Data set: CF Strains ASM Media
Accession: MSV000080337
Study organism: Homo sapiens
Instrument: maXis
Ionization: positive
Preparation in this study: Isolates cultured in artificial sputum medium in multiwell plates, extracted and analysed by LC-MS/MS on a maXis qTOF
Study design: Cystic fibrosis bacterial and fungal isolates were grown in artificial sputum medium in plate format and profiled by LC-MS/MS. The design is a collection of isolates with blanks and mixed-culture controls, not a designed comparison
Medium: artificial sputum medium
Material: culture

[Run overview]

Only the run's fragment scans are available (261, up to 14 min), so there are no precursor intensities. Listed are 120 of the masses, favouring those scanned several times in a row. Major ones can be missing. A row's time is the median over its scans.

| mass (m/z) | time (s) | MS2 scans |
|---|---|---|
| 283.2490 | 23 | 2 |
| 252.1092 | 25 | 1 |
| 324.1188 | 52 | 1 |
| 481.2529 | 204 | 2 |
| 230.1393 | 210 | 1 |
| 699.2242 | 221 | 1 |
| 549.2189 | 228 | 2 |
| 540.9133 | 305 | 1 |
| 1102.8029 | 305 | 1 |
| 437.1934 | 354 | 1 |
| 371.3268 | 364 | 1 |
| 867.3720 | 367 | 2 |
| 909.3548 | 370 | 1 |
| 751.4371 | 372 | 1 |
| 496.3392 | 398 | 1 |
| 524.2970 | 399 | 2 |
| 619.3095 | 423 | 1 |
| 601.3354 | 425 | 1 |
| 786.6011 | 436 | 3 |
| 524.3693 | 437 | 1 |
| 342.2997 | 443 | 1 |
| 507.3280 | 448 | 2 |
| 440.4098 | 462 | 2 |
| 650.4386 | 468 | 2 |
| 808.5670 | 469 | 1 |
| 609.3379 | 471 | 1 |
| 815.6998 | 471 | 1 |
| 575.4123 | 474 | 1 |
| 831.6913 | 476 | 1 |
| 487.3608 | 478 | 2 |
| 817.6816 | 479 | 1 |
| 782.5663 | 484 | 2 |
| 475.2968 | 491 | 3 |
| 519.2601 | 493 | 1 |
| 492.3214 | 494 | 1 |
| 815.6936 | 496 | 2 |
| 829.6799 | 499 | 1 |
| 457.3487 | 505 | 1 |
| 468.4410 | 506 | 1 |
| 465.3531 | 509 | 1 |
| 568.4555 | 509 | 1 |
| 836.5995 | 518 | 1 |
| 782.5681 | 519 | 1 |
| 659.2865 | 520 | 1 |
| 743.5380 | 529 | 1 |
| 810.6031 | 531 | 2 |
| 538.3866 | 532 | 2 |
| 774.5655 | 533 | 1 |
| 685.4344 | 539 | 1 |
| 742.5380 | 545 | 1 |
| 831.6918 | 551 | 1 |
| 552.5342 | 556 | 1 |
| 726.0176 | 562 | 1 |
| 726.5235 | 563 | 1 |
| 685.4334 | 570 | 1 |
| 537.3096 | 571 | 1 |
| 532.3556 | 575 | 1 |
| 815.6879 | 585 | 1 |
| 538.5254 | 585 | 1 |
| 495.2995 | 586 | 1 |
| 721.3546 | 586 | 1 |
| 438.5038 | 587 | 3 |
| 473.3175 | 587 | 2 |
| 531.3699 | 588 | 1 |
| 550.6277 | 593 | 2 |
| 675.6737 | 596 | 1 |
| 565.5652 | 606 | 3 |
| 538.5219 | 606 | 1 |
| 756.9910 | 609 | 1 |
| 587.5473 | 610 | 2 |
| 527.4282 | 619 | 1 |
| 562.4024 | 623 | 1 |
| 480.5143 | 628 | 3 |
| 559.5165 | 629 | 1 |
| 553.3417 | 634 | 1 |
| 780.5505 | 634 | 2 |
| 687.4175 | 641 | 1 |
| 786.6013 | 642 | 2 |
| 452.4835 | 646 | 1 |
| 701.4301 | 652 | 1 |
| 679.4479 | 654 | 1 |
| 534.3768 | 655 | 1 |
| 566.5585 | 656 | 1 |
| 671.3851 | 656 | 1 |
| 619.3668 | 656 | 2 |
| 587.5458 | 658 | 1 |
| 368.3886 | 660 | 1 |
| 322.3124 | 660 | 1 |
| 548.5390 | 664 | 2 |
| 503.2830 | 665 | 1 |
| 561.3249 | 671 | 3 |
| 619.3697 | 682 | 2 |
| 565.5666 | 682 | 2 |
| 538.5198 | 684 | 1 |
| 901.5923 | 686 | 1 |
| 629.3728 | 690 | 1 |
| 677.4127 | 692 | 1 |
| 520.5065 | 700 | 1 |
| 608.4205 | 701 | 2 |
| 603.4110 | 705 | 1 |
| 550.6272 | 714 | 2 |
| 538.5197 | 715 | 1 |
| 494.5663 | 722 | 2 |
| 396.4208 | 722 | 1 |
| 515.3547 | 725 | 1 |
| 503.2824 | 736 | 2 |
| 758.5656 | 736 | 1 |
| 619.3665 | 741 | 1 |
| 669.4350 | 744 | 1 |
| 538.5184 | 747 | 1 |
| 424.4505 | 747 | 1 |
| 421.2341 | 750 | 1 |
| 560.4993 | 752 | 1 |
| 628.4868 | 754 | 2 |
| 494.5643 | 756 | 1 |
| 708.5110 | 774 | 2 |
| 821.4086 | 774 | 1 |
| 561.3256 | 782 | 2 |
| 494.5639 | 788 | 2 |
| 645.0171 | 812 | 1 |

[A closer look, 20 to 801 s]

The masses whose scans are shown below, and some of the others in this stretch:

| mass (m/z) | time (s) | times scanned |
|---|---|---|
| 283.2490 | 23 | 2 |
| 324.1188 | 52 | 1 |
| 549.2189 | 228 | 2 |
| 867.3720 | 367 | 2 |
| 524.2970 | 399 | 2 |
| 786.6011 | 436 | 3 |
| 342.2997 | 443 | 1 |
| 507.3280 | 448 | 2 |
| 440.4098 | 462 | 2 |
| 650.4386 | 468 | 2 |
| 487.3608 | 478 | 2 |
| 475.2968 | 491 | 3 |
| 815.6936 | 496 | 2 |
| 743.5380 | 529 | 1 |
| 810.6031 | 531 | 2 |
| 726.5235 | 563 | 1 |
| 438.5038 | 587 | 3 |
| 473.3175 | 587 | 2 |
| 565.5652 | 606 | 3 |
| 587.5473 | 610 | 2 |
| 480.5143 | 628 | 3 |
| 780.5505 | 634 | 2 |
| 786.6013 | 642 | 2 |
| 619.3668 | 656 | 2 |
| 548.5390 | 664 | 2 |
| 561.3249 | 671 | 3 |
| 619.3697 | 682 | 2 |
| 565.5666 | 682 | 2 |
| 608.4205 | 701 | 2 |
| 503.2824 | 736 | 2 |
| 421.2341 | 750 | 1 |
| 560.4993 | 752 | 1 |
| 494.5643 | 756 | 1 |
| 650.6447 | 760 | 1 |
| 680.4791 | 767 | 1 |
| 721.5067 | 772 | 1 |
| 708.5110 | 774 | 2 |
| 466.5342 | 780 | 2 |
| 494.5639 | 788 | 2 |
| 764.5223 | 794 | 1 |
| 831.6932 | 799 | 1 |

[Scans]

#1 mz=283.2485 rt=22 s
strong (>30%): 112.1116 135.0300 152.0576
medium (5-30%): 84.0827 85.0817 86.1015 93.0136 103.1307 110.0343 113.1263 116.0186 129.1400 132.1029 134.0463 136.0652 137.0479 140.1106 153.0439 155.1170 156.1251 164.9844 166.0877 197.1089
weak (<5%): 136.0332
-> Fragments with one fitting formula: 129.1400 C7H17N2+, 112.1116 C7H14N+.

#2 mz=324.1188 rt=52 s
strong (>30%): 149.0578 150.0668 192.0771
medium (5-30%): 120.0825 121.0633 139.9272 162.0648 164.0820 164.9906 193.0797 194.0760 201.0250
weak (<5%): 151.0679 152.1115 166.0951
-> C14H18N3O6+; most likely C14H17N3O6 as [M+H]+. No structure assigned.
Peaks:
m/z 150.0668 C7H8N3O+
m/z 164.0820 C8H10N3O+
m/z 192.0771 C9H10N3O2+
m/z 194.0760 C5H12N3O5+

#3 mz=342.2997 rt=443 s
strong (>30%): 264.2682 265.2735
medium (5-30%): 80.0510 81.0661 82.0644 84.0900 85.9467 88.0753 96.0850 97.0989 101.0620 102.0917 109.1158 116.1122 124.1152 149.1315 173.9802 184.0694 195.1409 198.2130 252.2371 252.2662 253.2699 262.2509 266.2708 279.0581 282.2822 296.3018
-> Likely the lipid Cer 20:1;O2 (C20H39NO3, [M+H]+).
Peaks:
m/z 82.0644 C5H8N+
m/z 88.0753 C4H10NO+
m/z 102.0917 C5H12NO+
m/z 149.1315 C11H17+
m/z 262.2509 C18H32N+
m/z 264.2682 C18H34N+ (C2H6O3 lost)

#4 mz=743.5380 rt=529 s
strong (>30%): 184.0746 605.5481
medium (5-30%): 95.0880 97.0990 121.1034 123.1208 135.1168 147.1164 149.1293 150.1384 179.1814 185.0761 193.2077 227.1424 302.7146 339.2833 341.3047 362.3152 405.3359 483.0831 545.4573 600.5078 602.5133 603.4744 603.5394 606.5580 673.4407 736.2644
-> Tentative composition C41H77NO8P+. What was isolated is the M+1 isotope of that ion.

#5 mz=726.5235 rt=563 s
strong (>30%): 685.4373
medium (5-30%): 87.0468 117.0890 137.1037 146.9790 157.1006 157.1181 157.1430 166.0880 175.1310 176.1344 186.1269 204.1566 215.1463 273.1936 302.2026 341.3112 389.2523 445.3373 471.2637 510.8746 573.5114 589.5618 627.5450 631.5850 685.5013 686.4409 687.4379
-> Tentative composition C39H78KNO6P+. This ion alone may not settle the call. Much of the strong signal is not assigned to this ion.

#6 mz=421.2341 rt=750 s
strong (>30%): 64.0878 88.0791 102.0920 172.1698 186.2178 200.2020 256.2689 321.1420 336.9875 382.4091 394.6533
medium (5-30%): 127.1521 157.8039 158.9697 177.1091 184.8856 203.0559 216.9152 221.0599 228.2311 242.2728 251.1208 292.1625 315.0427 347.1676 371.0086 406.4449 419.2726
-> Tentative composition C18H39NaO7P+. This scan alone may not settle the call. Much of the strong signal is not assigned to this ion.

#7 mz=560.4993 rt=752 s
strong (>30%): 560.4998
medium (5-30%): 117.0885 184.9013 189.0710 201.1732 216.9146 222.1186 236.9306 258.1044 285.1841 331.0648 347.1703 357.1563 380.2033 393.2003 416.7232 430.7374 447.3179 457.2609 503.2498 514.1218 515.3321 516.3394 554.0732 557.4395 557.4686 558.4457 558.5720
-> Composition C34H67NNaO3+; not identified further. This ion alone may not settle the call.

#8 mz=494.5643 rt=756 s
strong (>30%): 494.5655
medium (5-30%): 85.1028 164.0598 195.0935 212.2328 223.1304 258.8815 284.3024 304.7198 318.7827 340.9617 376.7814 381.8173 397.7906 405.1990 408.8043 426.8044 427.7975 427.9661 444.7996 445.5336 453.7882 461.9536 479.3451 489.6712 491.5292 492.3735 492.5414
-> Tentative composition C34H72N+. This scan alone may not settle the call.

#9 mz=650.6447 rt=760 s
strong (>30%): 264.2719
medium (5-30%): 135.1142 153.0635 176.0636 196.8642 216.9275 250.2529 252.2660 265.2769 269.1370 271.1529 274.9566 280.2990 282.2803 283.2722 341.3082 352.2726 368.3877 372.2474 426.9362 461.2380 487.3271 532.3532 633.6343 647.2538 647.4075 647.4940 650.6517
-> Tentative composition C42H84NO3+. Much of the strong signal is not assigned to this ion.

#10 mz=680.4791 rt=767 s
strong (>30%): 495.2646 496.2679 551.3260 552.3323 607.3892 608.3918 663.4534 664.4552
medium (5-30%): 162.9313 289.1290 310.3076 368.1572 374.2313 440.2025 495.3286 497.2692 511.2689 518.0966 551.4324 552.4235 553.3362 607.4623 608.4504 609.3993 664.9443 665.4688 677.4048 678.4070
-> Tentative composition C42H67NO4P+. Class: Organic phosphoric acids and derivatives.
Peaks:
m/z 440.2025 C25H31NO4P+
m/z 495.2646 C30H40O4P+
m/z 551.3260 C34H48O4P+
m/z 552.4235 C39H54NO+
m/z 607.3892 C38H56O4P+ (C4H11N lost)
m/z 608.3918 C37H55NO4P+ (C5H12 lost)
m/z 663.4534 C42H64O4P+ (NH3 lost)

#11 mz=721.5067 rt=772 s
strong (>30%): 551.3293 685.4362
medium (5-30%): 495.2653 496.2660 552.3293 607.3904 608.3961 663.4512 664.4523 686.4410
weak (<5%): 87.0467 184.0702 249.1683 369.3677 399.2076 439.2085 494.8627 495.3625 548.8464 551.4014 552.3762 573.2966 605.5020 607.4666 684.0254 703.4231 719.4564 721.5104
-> Tentative composition C44H70N2O4P+. This ion alone may not settle the call. Much of the strong signal is not assigned to this ion.

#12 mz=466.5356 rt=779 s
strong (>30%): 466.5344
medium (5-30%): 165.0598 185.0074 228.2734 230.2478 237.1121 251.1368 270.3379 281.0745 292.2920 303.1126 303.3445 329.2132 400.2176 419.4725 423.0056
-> Composition C32H68N+; not identified further. This scan alone may not settle the call.

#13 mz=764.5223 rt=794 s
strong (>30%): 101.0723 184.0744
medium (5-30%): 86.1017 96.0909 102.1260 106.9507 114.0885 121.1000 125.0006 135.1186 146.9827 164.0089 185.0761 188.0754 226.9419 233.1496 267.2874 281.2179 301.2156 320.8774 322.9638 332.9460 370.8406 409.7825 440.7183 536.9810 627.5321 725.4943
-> Tentative composition C43H75NO8P+. Class: Glycerophospholipids.
Peaks:
m/z 121.1000 C9H13+
m/z 125.0006 C2H6O4P+
m/z 301.2156 C20H29O2+
m/z 627.5321 C41H71O4+

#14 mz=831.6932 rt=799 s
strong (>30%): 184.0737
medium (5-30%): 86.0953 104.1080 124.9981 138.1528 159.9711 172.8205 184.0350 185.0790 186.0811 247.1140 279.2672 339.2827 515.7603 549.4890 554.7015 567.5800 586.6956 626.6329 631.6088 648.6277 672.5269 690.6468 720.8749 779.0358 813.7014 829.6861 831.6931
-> Tentative composition C47H96N2O7P+.
Peaks:
m/z 86.0953 C5H12N+
m/z 104.1080 C5H14NO+
m/z 124.9981 C4HN2O3+
m/z 184.0737 C5H15NO4P+
m/z 279.2672 C19H35O+
m/z 549.4890 C35H65O4+
m/z 567.5800 C36H75N2O2+
m/z 631.6088 C41H79N2O2+
m/z 648.6277 C42H82NO3+

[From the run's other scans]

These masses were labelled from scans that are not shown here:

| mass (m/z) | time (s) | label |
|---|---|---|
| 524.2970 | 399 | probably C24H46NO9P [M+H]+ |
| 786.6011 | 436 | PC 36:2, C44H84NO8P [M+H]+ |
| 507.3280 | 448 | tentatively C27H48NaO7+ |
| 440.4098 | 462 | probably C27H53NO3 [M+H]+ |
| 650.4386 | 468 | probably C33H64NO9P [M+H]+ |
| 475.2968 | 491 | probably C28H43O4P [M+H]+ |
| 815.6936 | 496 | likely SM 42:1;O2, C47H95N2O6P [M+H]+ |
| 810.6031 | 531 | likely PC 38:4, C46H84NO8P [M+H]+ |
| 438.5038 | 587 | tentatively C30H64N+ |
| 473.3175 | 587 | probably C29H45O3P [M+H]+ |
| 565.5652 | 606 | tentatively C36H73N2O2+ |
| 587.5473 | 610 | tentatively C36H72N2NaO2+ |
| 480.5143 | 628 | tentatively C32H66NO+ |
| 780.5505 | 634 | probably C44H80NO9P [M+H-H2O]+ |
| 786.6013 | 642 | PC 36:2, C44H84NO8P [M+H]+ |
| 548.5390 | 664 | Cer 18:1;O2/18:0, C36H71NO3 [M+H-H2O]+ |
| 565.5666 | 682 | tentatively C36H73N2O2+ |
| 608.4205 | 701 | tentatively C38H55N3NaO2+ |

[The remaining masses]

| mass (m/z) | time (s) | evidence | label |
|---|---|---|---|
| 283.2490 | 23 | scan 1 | not assigned |
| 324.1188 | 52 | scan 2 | probably C14H17N3O6 [M+H]+ |
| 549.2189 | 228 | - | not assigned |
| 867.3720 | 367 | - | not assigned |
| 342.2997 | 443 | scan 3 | likely Cer 20:1;O2, C20H39NO3 [M+H]+ |
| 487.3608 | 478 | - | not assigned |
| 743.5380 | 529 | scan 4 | perhaps an isotope peak of C41H77NO8P+ |
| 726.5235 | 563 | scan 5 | tentatively C39H78KNO6P+ (the spectrum may be mixed) |
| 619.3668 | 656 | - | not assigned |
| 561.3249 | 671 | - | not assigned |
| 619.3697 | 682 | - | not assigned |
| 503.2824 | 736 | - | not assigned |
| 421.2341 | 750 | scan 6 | tentatively C18H39NaO7P+ (the spectrum may be mixed) |
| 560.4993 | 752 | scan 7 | probably C34H67NNaO3+ |
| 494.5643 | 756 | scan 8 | tentatively C34H72N+ |
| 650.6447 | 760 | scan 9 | tentatively C42H84NO3+ (the spectrum may be mixed) |
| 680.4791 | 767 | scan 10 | tentatively C42H67NO4P+ |
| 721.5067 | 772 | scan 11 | tentatively C44H70N2O4P+ (the spectrum may be mixed) |
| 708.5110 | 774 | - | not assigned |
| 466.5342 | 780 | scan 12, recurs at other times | probably C32H68N+ (perhaps background, or a peak's tail) |
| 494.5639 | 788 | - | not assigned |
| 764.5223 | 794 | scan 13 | tentatively C43H75NO8P+ |
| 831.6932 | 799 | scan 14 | tentatively C47H96N2O7P+ |